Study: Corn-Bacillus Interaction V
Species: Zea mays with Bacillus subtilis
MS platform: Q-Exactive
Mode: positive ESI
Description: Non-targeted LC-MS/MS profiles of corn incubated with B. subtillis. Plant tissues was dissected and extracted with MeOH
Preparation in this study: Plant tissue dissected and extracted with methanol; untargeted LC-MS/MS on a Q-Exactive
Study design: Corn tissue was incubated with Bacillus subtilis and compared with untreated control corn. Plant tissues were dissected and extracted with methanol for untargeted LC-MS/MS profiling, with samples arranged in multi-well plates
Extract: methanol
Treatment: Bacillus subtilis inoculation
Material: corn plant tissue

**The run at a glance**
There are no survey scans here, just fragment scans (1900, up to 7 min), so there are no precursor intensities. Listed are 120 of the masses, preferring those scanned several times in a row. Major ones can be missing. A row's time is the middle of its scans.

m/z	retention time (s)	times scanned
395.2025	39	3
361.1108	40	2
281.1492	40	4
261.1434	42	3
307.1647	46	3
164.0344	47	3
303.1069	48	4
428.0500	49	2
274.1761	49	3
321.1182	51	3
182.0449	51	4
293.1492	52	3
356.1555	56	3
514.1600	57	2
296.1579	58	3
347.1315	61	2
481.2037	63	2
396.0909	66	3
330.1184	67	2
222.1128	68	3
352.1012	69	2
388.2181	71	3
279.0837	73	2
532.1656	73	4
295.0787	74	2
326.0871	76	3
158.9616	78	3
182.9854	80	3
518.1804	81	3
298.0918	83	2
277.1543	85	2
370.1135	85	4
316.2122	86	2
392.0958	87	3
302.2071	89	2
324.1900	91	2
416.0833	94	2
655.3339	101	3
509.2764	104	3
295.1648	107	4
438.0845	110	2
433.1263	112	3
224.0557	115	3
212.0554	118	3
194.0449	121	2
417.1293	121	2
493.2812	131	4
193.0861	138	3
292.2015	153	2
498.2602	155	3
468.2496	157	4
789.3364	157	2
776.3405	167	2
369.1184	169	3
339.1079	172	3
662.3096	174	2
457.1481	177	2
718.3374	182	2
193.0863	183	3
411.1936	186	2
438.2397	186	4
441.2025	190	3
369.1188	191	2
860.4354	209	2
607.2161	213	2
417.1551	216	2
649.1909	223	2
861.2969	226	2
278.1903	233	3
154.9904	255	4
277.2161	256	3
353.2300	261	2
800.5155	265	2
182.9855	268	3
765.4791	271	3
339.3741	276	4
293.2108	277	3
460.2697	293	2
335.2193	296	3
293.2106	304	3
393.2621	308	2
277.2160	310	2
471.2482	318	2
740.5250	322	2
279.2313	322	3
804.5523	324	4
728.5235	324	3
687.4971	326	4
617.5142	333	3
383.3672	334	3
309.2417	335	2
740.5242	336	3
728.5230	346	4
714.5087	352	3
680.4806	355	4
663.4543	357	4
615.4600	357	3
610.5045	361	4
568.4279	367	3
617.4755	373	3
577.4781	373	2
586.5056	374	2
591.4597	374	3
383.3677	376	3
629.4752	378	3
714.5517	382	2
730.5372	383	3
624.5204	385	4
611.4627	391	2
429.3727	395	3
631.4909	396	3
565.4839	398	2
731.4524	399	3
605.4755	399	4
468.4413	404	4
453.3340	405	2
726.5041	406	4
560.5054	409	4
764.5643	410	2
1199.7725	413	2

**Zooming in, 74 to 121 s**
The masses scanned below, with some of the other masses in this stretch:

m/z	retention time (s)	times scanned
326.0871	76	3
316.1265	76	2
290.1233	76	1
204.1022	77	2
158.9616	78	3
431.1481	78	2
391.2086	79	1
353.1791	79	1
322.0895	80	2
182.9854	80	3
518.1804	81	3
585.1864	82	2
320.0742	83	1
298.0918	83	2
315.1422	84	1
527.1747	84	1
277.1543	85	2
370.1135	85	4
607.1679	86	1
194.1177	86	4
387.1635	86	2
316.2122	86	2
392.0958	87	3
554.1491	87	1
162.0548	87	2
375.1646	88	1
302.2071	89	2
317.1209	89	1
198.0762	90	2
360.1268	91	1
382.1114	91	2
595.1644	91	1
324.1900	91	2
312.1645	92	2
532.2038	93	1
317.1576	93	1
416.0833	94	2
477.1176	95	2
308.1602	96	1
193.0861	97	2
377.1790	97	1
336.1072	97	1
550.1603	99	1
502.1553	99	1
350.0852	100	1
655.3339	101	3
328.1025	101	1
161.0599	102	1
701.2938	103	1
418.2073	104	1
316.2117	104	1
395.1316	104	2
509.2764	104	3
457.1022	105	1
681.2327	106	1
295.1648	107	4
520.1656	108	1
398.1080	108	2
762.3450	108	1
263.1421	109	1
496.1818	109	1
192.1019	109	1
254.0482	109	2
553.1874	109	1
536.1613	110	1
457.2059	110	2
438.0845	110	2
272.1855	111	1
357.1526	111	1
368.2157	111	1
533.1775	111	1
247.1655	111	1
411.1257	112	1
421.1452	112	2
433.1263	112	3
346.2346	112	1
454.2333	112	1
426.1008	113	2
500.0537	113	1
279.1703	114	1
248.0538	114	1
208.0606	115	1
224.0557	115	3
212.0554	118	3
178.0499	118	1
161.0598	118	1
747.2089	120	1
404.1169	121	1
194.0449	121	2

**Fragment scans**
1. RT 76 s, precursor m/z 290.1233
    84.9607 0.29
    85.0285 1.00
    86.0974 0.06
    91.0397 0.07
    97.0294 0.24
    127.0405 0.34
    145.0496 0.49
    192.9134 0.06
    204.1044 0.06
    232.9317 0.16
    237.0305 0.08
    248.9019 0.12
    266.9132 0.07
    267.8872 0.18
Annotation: [M+NH4]+ of C12H16O7; a weak lead is Arbutin, OCC1OC(Oc2ccc(O)cc2)C(O)C(O)C1O or something close to it. Likely class: Organooxygen compounds.
Possible structures for C12H16O7 [M+NH4]+ (probability):
47% Arbutin, OCC1OC(Oc2ccc(O)cc2)C(O)C(O)C1O
7% Pyrocatechol monoglucoside, OCC1OC(Oc2ccccc2O)C(O)C(O)C1O
3% 6-(hydroxymethyl)-3-(2-hydroxyphenoxy)oxane-2,4,5-triol, OCC1OC(O)C(Oc2ccccc2O)C(O)C1O
43% none of these
Peak assignments:
m/z 85.0285 C4H5O2+
m/z 91.0397 C3H7O3+
m/z 97.0294 C5H5O2+
m/z 145.0496 C6H9O4+

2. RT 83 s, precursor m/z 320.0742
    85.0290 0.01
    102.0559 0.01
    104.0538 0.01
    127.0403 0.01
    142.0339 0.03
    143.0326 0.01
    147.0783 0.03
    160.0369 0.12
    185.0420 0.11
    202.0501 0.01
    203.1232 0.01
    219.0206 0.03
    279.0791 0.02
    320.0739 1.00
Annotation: The ion is C13H15NNaO7+. Another ion of the same compound would help confirm this.
Peak assignments:
m/z 85.0290 C4H5O2+
m/z 102.0559 C4H8NO2+
m/z 142.0339 C2H8NO6+
m/z 147.0783 C8H12NaO+
m/z 160.0369 C7H7NNaO2+
m/z 185.0420 C6H10NaO5+
m/z 202.0501 C11H8NO3+
m/z 320.0739 C13H15NNaO7+ precursor

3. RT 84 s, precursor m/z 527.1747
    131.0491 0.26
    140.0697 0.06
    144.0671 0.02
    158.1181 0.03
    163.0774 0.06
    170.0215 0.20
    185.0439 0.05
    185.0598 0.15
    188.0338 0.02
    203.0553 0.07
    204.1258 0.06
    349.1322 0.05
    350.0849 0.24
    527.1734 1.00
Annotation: Likely formula C22H32O13 ([M+Na]+, ion C22H32NaO13+).
Peak assignments:
m/z 131.0491 C9H7O+
m/z 170.0215 C7H6O5+•
m/z 185.0439 C8H9O5+
m/z 185.0598 C12H9O2+
m/z 203.0553 C8H11O6+
m/z 349.1322 C11H25O12+
m/z 350.0849 C13H18O11+•
m/z 527.1734 C22H32NaO13+ precursor

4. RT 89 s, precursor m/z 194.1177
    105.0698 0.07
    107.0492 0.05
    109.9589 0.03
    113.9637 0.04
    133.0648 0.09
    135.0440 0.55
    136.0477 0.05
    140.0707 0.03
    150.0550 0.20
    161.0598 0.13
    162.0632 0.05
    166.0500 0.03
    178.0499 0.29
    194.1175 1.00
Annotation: The ion is C11H16NO2+.
Peak assignments:
m/z 105.0698 C8H9+ (loss of C3H7NO2)
m/z 107.0492 C7H7O+ (loss of C4H9NO)
m/z 133.0648 C9H9O+ (loss of C2H7NO)
m/z 135.0440 C8H7O2+ (loss of C3H9N)
m/z 140.0707 C7H10NO2+ (loss of C4H6)
m/z 150.0550 C8H8NO2+ (loss of C3H8)
m/z 194.1175 C11H16NO2+ precursor

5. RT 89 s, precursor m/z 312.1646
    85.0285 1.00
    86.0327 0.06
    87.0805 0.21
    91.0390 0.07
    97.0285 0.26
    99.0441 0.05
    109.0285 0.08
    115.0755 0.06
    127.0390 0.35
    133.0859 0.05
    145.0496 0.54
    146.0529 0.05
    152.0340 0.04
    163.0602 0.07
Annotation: Likely formula C12H22O8 ([M+NH4]+, ion C12H26NO8+).
Peak assignments:
m/z 85.0285 C4H5O2+
m/z 87.0805 C5H11O+
m/z 91.0390 C3H7O3+
m/z 97.0285 C5H5O2+
m/z 99.0441 C5H7O2+
m/z 109.0285 C6H5O2+
m/z 115.0755 C6H11O2+
m/z 127.0390 C6H7O3+
m/z 133.0859 C6H13O3+
m/z 145.0496 C6H9O4+
m/z 152.0340 C7H6NO3+
m/z 163.0602 C6H11O5+

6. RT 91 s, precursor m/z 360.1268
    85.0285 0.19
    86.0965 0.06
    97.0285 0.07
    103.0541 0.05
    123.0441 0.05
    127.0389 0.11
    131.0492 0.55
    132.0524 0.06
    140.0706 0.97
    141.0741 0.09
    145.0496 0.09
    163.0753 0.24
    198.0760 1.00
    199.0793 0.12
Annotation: Likely formula C15H21NO9 ([M+H]+, ion C15H22NO9+).
Peak assignments:
m/z 85.0285 C4H5O2+
m/z 86.0965 C5H12N+
m/z 97.0285 C5H5O2+
m/z 103.0541 C8H7+
m/z 123.0441 C7H7O2+
m/z 127.0389 C6H7O3+
m/z 131.0492 C9H7O+
m/z 140.0706 C7H10NO2+
m/z 145.0496 C6H9O4+
m/z 163.0753 C10H11O2+
m/z 198.0760 C9H12NO4+

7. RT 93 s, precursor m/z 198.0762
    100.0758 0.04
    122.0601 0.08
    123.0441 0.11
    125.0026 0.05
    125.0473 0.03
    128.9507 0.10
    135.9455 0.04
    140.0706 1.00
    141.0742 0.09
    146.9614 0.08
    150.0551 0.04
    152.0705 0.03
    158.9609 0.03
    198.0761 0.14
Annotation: Likely formula C9H11NO4 ([M+H]+, ion C9H12NO4+).
Possible structures for C9H11NO4 [M+H]+ (probability):
16% 2-hydroxy-N-(2-hydroxy-4-methoxyphenyl)acetamide, COc1ccc(NC(=O)CO)c(O)c1
3% COc1ccc(O)c(NC(=O)CO)c1 (in silico)
81% none of these
Peak assignments:
m/z 122.0601 C7H8NO+ (loss of C2H4O3)
m/z 123.0441 C7H7O2+ (loss of C2H5NO2)
m/z 140.0706 C7H10NO2+ (loss of C2H2O2)
m/z 150.0551 C8H8NO2+ (loss of CH4O2)
m/z 198.0761 C9H12NO4+ precursor

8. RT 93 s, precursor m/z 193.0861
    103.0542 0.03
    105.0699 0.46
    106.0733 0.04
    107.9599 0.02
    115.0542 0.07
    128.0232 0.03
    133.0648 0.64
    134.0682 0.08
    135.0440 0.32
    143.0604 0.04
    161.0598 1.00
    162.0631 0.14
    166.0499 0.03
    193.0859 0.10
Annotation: The ion is C11H13O3+. Likely class: Phenols.
Peak assignments:
m/z 105.0699 C8H9+ (loss of C3H4O3)
m/z 115.0542 C9H7+ (loss of C2H6O3)
m/z 133.0648 C9H9O+ (loss of C2H4O2)
m/z 135.0440 C8H7O2+ (loss of C3H6O)
m/z 161.0598 C10H9O2+ (loss of CH4O)
m/z 193.0859 C11H13O3+ precursor

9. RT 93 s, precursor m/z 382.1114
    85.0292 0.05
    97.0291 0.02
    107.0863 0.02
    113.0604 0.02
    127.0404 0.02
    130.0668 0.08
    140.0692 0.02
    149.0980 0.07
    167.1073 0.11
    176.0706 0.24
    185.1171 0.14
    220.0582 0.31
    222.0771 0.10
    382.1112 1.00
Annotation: Likely formula C15H21NO9 ([M+Na]+, ion C15H21NNaO9+). Another ion of the same compound would help confirm this.
Peak assignments:
m/z 85.0292 C4H5O2+
m/z 97.0291 C5H5O2+
m/z 107.0863 C8H11+
m/z 113.0604 C6H9O2+
m/z 140.0692 C5H11NNaO2+
m/z 167.1073 C10H15O2+
m/z 176.0706 C10H10NO2+
m/z 185.1171 C10H17O3+
m/z 220.0582 C9H11NNaO4+
m/z 222.0771 C11H12NO4+
m/z 382.1112 C15H21NNaO9+ precursor

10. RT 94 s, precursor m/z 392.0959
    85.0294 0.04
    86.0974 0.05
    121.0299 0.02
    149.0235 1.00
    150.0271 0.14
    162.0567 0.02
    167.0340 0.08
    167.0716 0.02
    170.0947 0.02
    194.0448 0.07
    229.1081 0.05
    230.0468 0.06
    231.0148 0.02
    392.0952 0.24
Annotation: Likely formula C16H19NO9 ([M+Na]+, ion C16H19NNaO9+). Another ion of the same compound would help confirm this.
Peak assignments:
m/z 85.0294 C4H5O2+
m/z 86.0974 C5H12N+
m/z 149.0235 C8H5O3+
m/z 167.0340 C8H7O4+
m/z 194.0448 C9H8NO4+
m/z 229.1081 C11H17O5+
m/z 392.0952 C16H19NNaO9+ precursor

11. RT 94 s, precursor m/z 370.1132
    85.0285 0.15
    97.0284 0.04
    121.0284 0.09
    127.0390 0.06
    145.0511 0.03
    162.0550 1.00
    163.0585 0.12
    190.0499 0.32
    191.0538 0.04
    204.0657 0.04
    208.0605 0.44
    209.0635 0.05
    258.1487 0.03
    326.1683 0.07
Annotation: Elutes with scan 10, and together they fit one molecule, C16H19NO9, as [M+Na]+ there and [M+H]+ here. So this ion is probably C16H20NO9+.
Possible structures for C16H19NO9 [M+H]+ (probability):
15% 7-hydroxy-2-oxindole-3-acetic acid beta-glucoside, O=C(O)CC1C(=O)Nc2c(OC3OC(CO)C(O)C(O)C3O)cccc21
85% none of these
Peak assignments:
m/z 85.0285 C4H5O2+
m/z 121.0284 C7H5O2+
m/z 127.0390 C6H7O3+
m/z 162.0550 C9H8NO2+
m/z 190.0499 C10H8NO3+
m/z 208.0605 C10H10NO4+

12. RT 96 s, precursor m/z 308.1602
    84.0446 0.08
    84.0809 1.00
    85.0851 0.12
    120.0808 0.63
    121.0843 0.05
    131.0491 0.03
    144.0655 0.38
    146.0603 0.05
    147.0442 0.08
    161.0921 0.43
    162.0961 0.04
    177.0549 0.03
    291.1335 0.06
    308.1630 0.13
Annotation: Likely formula C15H21N3O4 ([M+H]+, ion C15H22N3O4+). Likely class: Carboxylic acids and derivatives.
Possible structures for C15H21N3O4 [M+H]+ (probability):
20% COC(=O)C(CCC(N)=O)NC(=O)C(N)Cc1ccccc1 (in silico)
80% none of these
Peak assignments:
m/z 84.0446 C4H6NO+
m/z 84.0809 C5H10N+
m/z 120.0808 C8H10N+
m/z 144.0655 C6H10NO3+
m/z 146.0603 C9H8NO+
m/z 147.0442 C9H7O2+
m/z 161.0921 C6H13N2O3+
m/z 291.1335 C15H19N2O4+ (loss of NH3)
m/z 308.1630 C15H22N3O4+ precursor

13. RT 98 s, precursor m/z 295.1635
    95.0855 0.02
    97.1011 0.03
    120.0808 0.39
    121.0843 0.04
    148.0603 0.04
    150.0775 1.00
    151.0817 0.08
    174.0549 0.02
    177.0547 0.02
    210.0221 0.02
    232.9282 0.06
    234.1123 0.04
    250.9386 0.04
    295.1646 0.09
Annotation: Tentative composition C15H23N2O4+. This scan alone may not settle the call.

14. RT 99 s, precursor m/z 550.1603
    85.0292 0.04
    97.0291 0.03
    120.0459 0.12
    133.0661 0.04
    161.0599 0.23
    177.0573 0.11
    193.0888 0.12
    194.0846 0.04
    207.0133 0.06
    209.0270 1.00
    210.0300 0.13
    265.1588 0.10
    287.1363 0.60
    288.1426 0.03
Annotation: Formula: undetermined. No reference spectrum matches.

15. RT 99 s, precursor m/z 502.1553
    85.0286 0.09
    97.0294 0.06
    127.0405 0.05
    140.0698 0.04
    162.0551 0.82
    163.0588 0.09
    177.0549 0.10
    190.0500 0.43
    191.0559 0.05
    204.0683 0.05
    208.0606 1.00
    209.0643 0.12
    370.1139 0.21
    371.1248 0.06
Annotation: Likely formula C21H27NO13 ([M+H]+, ion C21H28NO13+). Likely class: Indoles and derivatives.
Peak assignments:
m/z 85.0286 C4H5O2+
m/z 97.0294 C5H5O2+
m/z 140.0698 C7H10NO2+
m/z 162.0551 C9H8NO2+
m/z 177.0549 C10H9O3+
m/z 190.0500 C10H8NO3+
m/z 208.0606 C10H10NO4+
m/z 370.1139 C16H20NO9+

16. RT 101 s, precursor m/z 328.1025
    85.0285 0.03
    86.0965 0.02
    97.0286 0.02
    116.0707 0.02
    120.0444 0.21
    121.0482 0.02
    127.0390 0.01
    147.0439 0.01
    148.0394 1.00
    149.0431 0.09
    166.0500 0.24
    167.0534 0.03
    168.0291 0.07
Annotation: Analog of 2-phenyl-2-[(2S,3R,4S,5S,6R)-3,4,5-trihydroxy-6-(hydroxymethyl)oxan-2-yl]oxyacetamide (NC(=O)C(OC1OC(CO)C(O)C(O)C1O)c1ccccc1); mass difference +13.9793, +O -H2. Ion C14H18NO8+, neutral C14H17NO8. Suggests CH2 oxidized to a carbonyl. The link is tentative.
Peak assignments:
m/z 85.0285 C4H5O2+
m/z 120.0444 C7H6NO+
m/z 127.0390 C6H7O3+
m/z 148.0394 C8H6NO2+
m/z 166.0500 C8H8NO3+

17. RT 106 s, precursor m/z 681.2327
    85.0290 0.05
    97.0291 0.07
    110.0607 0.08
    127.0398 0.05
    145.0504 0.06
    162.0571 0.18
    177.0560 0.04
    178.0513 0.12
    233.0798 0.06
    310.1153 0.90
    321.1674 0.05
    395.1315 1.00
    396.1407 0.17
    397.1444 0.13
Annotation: By mass alone: 127.0398 C6H7O3+, 110.0607 C6H8NO+, 97.0291 C5H5O2+. Formula: undetermined. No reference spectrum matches.

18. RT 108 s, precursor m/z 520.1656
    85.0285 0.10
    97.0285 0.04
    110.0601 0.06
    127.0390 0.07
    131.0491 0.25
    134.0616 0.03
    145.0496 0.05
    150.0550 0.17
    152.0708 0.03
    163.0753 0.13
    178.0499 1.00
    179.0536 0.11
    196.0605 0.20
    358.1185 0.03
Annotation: The ion is C21H30NO14+.
Peak assignments:
m/z 85.0285 C4H5O2+
m/z 97.0285 C5H5O2+
m/z 110.0601 C6H8NO+
m/z 127.0390 C6H7O3+
m/z 131.0491 C9H7O+
m/z 145.0496 C6H9O4+
m/z 150.0550 C8H8NO2+
m/z 163.0753 C10H11O2+
m/z 178.0499 C9H8NO3+
m/z 196.0605 C9H10NO4+

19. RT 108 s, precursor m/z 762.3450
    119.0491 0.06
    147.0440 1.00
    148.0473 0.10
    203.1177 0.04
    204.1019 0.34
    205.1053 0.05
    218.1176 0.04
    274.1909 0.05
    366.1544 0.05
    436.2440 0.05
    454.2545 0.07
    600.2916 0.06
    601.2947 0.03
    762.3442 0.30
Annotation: Likely formula C37H51N3O14 ([M+H]+, ion C37H52N3O14+).
Possible structures for C37H51N3O14 [M+H]+ (probability):
13% O=C(C=Cc1ccc(OC2OC(CO)C(O)C(O)C2O)cc1)NCCCCNCCCNC(=O)C=Cc1ccc(OC2OC(CO)C(O)C(O)C2O)cc1 (in silico)
87% none of these
Peak assignments:
m/z 119.0491 C8H7O+
m/z 147.0440 C9H7O2+
m/z 203.1177 C12H15N2O+
m/z 204.1019 C12H14NO2+
m/z 274.1909 C16H24N3O+
m/z 366.1544 C18H24NO7+
m/z 436.2440 C22H34N3O6+
m/z 454.2545 C22H36N3O7+
m/z 600.2916 C31H42N3O9+
m/z 762.3442 C37H52N3O14+ precursor

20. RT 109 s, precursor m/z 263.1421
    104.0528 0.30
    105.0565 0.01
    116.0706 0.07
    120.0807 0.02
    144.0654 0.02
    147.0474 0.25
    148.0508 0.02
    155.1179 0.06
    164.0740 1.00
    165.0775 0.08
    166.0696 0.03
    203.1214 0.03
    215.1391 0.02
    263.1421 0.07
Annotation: Likely formula C11H22N2O3S ([M+H]+, ion C11H23N2O3S+). Likely class: Carboxylic acids and derivatives.
Possible structures for C11H22N2O3S [M+H]+ (probability):
19% COC(=O)C(CCSC)NC(=O)C(N)C(C)C (in silico)
81% none of these
Peak assignments:
m/z 104.0528 C4H10NS+
m/z 116.0706 C5H10NO2+
m/z 147.0474 C6H11O2S+
m/z 155.1179 C8H15N2O+
m/z 164.0740 C6H14NO2S+ (loss of C5H9NO)
m/z 263.1421 C11H23N2O3S+ precursor

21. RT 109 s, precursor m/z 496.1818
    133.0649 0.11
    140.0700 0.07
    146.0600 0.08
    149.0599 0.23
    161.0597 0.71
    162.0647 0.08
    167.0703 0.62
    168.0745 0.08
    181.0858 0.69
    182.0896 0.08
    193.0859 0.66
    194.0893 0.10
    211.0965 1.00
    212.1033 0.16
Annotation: Tentative composition C23H30NO11+.
Peak assignments:
m/z 133.0649 C9H9O+
m/z 140.0700 C7H10NO2+
m/z 146.0600 C9H8NO+
m/z 149.0599 C9H9O2+
m/z 161.0597 C10H9O2+
m/z 167.0703 C9H11O3+
m/z 181.0858 C10H13O3+
m/z 193.0859 C11H13O3+
m/z 211.0965 C11H15O4+
m/z 212.1033 C11H16O4+•

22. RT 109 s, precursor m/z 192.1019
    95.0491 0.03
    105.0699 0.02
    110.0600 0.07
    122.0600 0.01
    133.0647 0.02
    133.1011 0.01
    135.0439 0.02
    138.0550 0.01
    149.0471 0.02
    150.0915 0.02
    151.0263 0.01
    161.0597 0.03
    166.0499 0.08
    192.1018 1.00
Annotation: The ion is C11H14NO2+.
Peak assignments:
m/z 95.0491 C6H7O+ (loss of C5H7NO)
m/z 105.0699 C8H9+ (loss of C3H5NO2)
m/z 110.0600 C6H8NO+ (loss of C5H6O)
m/z 122.0600 C7H8NO+ (loss of C4H6O)
m/z 133.0647 C9H9O+ (loss of C2H5NO)
m/z 133.1011 C10H13+ (loss of CHNO2)
m/z 135.0439 C8H7O2+ (loss of C3H7N)
m/z 138.0550 C7H8NO2+ (loss of C4H6)
m/z 149.0471 C8H7NO2+•
m/z 150.0915 C9H12NO+ (loss of C2H2O)
m/z 161.0597 C10H9O2+ (loss of CH5N)
m/z 192.1018 C11H14NO2+ precursor

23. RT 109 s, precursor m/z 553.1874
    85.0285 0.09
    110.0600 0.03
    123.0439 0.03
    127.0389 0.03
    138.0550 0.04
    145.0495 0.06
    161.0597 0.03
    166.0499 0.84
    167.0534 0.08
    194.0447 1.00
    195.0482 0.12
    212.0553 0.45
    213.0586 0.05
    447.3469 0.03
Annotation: [M+NH4]+ of C21H29NO15; a weak lead is DIBOA dihexose, COc1ccc2c(c1)OC(OC1OC(CO)C(O)C(OC3OC(CO)C(O)C(O)C3O)C1O)C(=O)N2O or something close to it. Likely class: Benzoxazines.
Possible structures for C21H29NO15 [M+NH4]+ (probability):
26% DIBOA dihexose, COc1ccc2c(c1)OC(OC1OC(CO)C(O)C(OC3OC(CO)C(O)C(O)C3O)C1O)C(=O)N2O
13% COc1ccc2c(c1)OC(OC1OC(CO)C(O)C(O)C1O)C(=O)N2OC1OC(CO)C(O)C(O)C1O
5% COc1ccc2c(c1)OC(OC1OC(COC3OC(CO)C(O)C(O)C3O)C(O)C(O)C1O)C(=O)N2O (in silico)
3% COc1ccc2c(c1)OC(OC1OC(CO)C(OC3OC(CO)C(O)C(O)C3O)C(O)C1O)C(=O)N2O (in silico)
3% DIMBOA + O-Hex-Hex, COc1ccc2c(c1)OC(OC1OC(CO)C(O)C(O)C1OC1OC(CO)C(O)C(O)C1O)C(=O)N2O (in silico)
50% none of these
Peak assignments:
m/z 85.0285 C4H5O2+
m/z 145.0495 C6H9O4+
m/z 166.0499 C8H8NO3+
m/z 194.0447 C9H8NO4+
m/z 212.0553 C9H10NO5+

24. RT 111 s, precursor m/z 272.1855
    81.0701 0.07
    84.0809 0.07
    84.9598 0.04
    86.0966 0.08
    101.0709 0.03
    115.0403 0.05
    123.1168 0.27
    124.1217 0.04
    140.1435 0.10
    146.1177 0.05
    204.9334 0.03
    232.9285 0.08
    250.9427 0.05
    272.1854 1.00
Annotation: Tentative composition C14H26NO4+.
Possible structures for C14H25NO4 [M+H]+ (probability):
19% CC1(C)CC(OC(=O)CCCC(=O)O)CC(C)(C)N1
14% COC(=O)CCC(=O)OC1CC(C)(C)NC(C)(C)C1
4% CC(CC(=O)OC1CC(C)(C)NC(C)(C)C1)C(=O)O
63% none of these
Peak assignments:
m/z 81.0701 C6H9+
m/z 84.0809 C5H10N+
m/z 86.0966 C5H12N+
m/z 123.1168 C9H15+
m/z 140.1435 C9H18N+
m/z 146.1177 C7H16NO2+
m/z 272.1854 C14H26NO4+ precursor

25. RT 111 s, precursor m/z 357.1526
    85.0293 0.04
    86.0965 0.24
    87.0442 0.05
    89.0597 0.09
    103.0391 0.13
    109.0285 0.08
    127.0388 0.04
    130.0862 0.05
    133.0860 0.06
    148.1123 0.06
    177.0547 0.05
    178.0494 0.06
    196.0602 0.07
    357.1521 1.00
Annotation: By mass alone: 148.1123 C10H14N+, 103.0391 C4H7O3+, 89.0597 C4H9O2+, 87.0442 C4H7O2+, 86.0965 C5H12N+, 85.0293 C4H5O2+. Possible markers: 89.0597 (polyethylene glycol unit), 86.0965 (leucine or isoleucine immonium). Formula: undetermined. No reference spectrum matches.

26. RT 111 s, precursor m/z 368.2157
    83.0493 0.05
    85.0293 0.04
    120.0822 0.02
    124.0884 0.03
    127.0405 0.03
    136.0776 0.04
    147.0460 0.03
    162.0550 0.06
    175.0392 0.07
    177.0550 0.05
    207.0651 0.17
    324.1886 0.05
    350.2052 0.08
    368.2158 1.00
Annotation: Likely formula C16H31N3O5 ([M+Na]+, ion C16H31N3NaO5+). Another ion of the same compound would help confirm this.
Peak assignments:
m/z 83.0493 C5H7O+
m/z 85.0293 C4H5O2+
m/z 162.0550 C9H8NO2+
m/z 175.0392 C10H7O3+
m/z 177.0550 C10H9O3+
m/z 324.1886 C14H27N3NaO4+ (loss of C2H4O)
m/z 350.2052 C16H29N3NaO4+ (loss of H2O)
m/z 368.2158 C16H31N3NaO5+ precursor

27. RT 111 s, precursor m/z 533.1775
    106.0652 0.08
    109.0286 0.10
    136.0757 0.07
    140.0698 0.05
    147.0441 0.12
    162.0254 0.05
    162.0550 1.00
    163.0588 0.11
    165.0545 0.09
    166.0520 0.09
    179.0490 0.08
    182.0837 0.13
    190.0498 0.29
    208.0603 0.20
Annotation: By mass alone: 109.0286 C6H5O2+, 106.0652 C7H8N+. Formula: undetermined. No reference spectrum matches.

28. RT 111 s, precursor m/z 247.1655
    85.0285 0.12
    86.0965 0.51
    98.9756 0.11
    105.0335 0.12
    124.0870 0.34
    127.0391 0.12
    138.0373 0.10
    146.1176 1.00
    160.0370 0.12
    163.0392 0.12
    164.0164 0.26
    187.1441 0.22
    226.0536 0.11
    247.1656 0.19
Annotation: Tentative composition C11H23N2O4+. Likely class: Carboxylic acids and derivatives.
Peak assignments:
m/z 85.0285 C4H5O2+
m/z 86.0965 C5H12N+
m/z 105.0335 C7H5O+
m/z 127.0391 C6H7O3+
m/z 146.1176 C7H16NO2+
m/z 187.1441 C9H19N2O2+ (loss of C2H4O2)
m/z 247.1656 C11H23N2O4+ precursor

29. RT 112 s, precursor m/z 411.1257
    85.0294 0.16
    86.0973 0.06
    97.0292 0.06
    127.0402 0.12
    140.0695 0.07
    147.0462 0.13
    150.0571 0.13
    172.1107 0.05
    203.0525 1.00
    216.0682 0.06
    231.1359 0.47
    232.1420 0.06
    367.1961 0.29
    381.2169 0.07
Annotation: By mass alone: 97.0292 C5H5O2+, 86.0973 C5H12N+, 85.0294 C4H5O2+. Formula: undetermined. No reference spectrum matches.

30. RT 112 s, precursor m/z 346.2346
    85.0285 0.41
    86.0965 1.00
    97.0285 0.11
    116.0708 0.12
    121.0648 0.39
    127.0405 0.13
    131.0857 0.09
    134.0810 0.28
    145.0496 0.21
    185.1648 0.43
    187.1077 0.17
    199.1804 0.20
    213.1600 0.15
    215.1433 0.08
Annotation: Comes out with scan 26, and together they fit one molecule, C16H31N3O5, as [M+Na]+ there and [M+H]+ here. That would make the ion C16H32N3O5+.
Peak assignments:
m/z 85.0285 C4H5O2+
m/z 86.0965 C5H12N+
m/z 97.0285 C5H5O2+
m/z 116.0708 C5H10NO2+
m/z 121.0648 C8H9O+
m/z 131.0857 C10H11+
m/z 134.0810 C5H12NO3+
m/z 145.0496 C6H9O4+
m/z 185.1648 C10H21N2O+
m/z 187.1077 C8H15N2O3+
m/z 199.1804 C11H23N2O+
m/z 213.1600 C11H21N2O2+
m/z 215.1433 C15H19O+

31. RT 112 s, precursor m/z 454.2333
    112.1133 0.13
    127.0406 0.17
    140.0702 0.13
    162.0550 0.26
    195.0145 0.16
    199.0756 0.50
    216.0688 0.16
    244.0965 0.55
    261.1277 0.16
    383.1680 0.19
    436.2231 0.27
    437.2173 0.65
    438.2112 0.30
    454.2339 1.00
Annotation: Tentative composition C25H32N3O5+. This scan alone may not settle the call.
Peak assignments:
m/z 140.0702 C7H10NO2+
m/z 162.0550 C9H8NO2+
m/z 199.0756 C13H11O2+
m/z 216.0688 C15H8N2+•
m/z 244.0965 C14H14NO3+
m/z 261.1277 C19H17O+
m/z 436.2231 C25H30N3O4+ (loss of H2O)
m/z 454.2339 C25H32N3O5+ precursor

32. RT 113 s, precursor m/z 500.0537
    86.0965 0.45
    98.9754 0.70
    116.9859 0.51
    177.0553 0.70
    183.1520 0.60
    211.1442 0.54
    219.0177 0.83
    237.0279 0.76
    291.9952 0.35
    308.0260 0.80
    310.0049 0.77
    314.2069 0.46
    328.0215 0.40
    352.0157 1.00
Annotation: Likely calcium adduct ion: CaC18H22NO11S+.

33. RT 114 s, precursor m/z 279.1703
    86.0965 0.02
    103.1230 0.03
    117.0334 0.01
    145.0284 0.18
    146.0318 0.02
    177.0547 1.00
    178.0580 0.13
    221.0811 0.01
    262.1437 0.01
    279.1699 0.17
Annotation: Likely Feruloylcadaverine, COc1cc(C=CC(=O)NCCCCCN)ccc1O (C15H22N2O3, [M+H]+). Likely class: Cinnamic acids and derivatives.
Possible structures for C15H22N2O3 [M+H]+ (probability):
72% Feruloylcadaverine, COc1cc(C=CC(=O)NCCCCCN)ccc1O
28% none of these
Peak assignments:
m/z 145.0284 C9H5O2+
m/z 177.0547 C10H9O3+ feruloyl acylium
m/z 279.1699 C15H23N2O3+ precursor

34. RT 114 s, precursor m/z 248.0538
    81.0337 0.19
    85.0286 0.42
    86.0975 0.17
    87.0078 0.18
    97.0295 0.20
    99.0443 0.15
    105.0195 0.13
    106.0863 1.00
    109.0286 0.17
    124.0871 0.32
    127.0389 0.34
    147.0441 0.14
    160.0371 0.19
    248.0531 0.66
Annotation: Tentative composition C10H11NNaO5+. Another ion of the same compound would help confirm this.

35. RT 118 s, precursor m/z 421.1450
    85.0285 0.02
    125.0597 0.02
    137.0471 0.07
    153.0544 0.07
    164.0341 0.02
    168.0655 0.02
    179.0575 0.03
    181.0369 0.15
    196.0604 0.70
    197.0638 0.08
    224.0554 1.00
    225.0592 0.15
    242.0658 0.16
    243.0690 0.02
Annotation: [M+NH4]+ of C16H21NO11; probably COc1ccc2c(c1OC)OC(OC1OC(CO)C(O)C(O)C1O)C(=O)N2O or a near isomer. Likely class: Organooxygen compounds.
Peak assignments:
m/z 153.0544 C8H9O3+
m/z 181.0369 C8H7NO4+•
m/z 196.0604 C9H10NO4+
m/z 224.0554 C10H10NO5+
m/z 242.0658 C10H12NO6+

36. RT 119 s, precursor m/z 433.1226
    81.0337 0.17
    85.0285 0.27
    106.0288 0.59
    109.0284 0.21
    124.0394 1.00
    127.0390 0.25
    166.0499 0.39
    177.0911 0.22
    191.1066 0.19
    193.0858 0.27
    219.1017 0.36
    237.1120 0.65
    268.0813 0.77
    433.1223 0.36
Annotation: By mass alone: 85.0285 C4H5O2+, 81.0337 C5H5O+. Ranked ion formulas (unconfirmed): C20H21N2O9+, score 0.10. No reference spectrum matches.

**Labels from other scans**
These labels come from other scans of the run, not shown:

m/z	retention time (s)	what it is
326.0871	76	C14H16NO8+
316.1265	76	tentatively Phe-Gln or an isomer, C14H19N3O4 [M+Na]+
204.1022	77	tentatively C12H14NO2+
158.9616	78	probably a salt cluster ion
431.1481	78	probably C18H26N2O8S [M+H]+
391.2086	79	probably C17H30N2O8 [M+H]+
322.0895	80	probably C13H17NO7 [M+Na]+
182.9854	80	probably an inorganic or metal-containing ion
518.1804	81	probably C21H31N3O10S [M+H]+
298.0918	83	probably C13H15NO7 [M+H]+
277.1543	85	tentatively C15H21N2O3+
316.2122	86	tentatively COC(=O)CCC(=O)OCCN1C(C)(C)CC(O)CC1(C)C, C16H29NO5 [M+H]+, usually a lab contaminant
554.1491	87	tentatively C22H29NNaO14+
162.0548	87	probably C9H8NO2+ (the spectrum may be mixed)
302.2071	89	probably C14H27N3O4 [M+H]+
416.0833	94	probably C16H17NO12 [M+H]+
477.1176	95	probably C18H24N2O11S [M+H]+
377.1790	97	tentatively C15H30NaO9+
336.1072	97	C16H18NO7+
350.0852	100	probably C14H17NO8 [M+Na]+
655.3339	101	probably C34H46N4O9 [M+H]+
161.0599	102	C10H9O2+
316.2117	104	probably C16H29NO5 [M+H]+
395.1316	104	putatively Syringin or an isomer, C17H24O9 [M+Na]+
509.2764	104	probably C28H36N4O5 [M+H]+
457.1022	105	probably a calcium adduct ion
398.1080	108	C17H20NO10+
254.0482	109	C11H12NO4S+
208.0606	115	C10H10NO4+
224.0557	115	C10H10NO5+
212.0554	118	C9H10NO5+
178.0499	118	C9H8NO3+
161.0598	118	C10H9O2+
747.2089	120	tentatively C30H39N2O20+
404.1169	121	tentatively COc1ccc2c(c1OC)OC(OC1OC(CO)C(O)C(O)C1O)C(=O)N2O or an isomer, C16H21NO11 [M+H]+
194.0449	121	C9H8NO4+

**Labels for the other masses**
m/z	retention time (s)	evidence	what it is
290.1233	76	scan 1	tentatively Arbutin or an isomer, C12H16O7 [M+NH4]+
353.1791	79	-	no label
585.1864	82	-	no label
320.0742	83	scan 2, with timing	probably [M+Na]+ of the molecule that gives 298.0918 (C13H15NO7)
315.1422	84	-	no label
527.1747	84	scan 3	probably C22H32O13 [M+Na]+
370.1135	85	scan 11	probably C16H19NO9 [M+H]+
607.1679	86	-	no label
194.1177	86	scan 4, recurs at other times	C11H16NO2+ (perhaps background, or a peak's tail)
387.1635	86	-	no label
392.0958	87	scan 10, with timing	probably [M+Na]+ of the molecule that gives 370.1135 (C16H19NO9)
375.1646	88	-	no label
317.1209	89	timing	probably [M+Na]+ of the molecule that gives 312.1645 (C12H22O8)
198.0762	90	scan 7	probably C9H11NO4 [M+H]+
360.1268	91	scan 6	probably C15H21NO9 [M+H]+
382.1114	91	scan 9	probably C15H21NO9 [M+Na]+
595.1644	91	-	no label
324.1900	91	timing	probably [M+Na]+ of the molecule that gives 302.2071 (C14H27N3O4)
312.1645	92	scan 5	probably C12H22O8 [M+NH4]+
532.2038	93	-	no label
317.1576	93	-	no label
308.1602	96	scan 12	probably C15H21N3O4 [M+H]+
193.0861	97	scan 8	C11H13O3+
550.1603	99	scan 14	no label
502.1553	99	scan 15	probably C21H27NO13 [M+H]+
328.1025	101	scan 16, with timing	probably [M+H]+ of the molecule that gives 350.0852 (C14H17NO8)
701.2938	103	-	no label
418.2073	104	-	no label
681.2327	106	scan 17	no label
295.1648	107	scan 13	tentatively C15H23N2O4+
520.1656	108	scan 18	C21H30NO14+
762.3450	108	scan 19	probably C37H51N3O14 [M+H]+
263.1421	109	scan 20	probably C11H22N2O3S [M+H]+
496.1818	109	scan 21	tentatively C23H30NO11+
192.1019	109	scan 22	C11H14NO2+
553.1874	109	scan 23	tentatively DIBOA dihexose or an isomer, C21H29NO15 [M+NH4]+
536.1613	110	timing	probably [M+H]+ of the molecule that gives 553.1874 (tentatively DIBOA dihexose or an isomer)
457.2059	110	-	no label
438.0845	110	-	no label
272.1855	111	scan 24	tentatively C14H26NO4+
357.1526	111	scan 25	no label
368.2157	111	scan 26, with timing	probably [M+Na]+ of the molecule that gives 346.2346 (C16H31N3O5)
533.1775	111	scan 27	no label
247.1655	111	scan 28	tentatively C11H23N2O4+
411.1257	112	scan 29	no label
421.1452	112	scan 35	likely COc1ccc2c(c1OC)OC(OC1OC(CO)C(O)C(O)C1O)C(=O)N2O or an isomer, C16H21NO11 [M+NH4]+
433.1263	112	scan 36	no label
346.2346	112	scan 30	probably C16H31N3O5 [M+H]+
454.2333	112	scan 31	tentatively C25H32N3O5+
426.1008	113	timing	probably [M+Na]+ of the molecule that gives 421.1452 (C16H21NO11)
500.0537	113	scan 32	probably a calcium adduct ion
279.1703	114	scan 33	likely Feruloylcadaverine, C15H22N2O3 [M+H]+
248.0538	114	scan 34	tentatively C10H11NNaO5+

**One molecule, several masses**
- At 83 s, 2 masses probably come from one molecule, C13H15NO7: 298.0918 [M+H]+ and 320.0742 [M+Na]+.
- At 85 s, 2 masses probably come from one molecule, C16H19NO9: 370.1135 [M+H]+ and 392.0958 [M+Na]+.
- At 89 s, 2 masses probably come from one molecule, C14H27N3O4: 302.2071 [M+H]+ and 324.1900 [M+Na]+.
- At 92 s, 2 masses probably come from one molecule, C12H22O8: 312.1645 [M+NH4]+ and 317.1209 [M+Na]+.
- At 100 s, 2 masses probably come from one molecule, C14H17NO8: 350.0852 [M+Na]+ and 328.1025 [M+H]+.
- At 109 s, 2 masses probably come from one molecule, tentatively DIBOA dihexose or an isomer (C21H29NO15): 553.1874 [M+NH4]+ and 536.1613 [M+H]+.
- At 112 s, 2 masses probably come from one molecule, likely COc1ccc2c(c1OC)OC(OC1OC(CO)C(O)C(O)C1O)C(=O)N2O or an isomer (C16H21NO11): 421.1452 [M+NH4]+ and 426.1008 [M+Na]+.
- At 112 s, 2 masses probably come from one molecule, C16H31N3O5: 346.2346 [M+H]+ and 368.2157 [M+Na]+.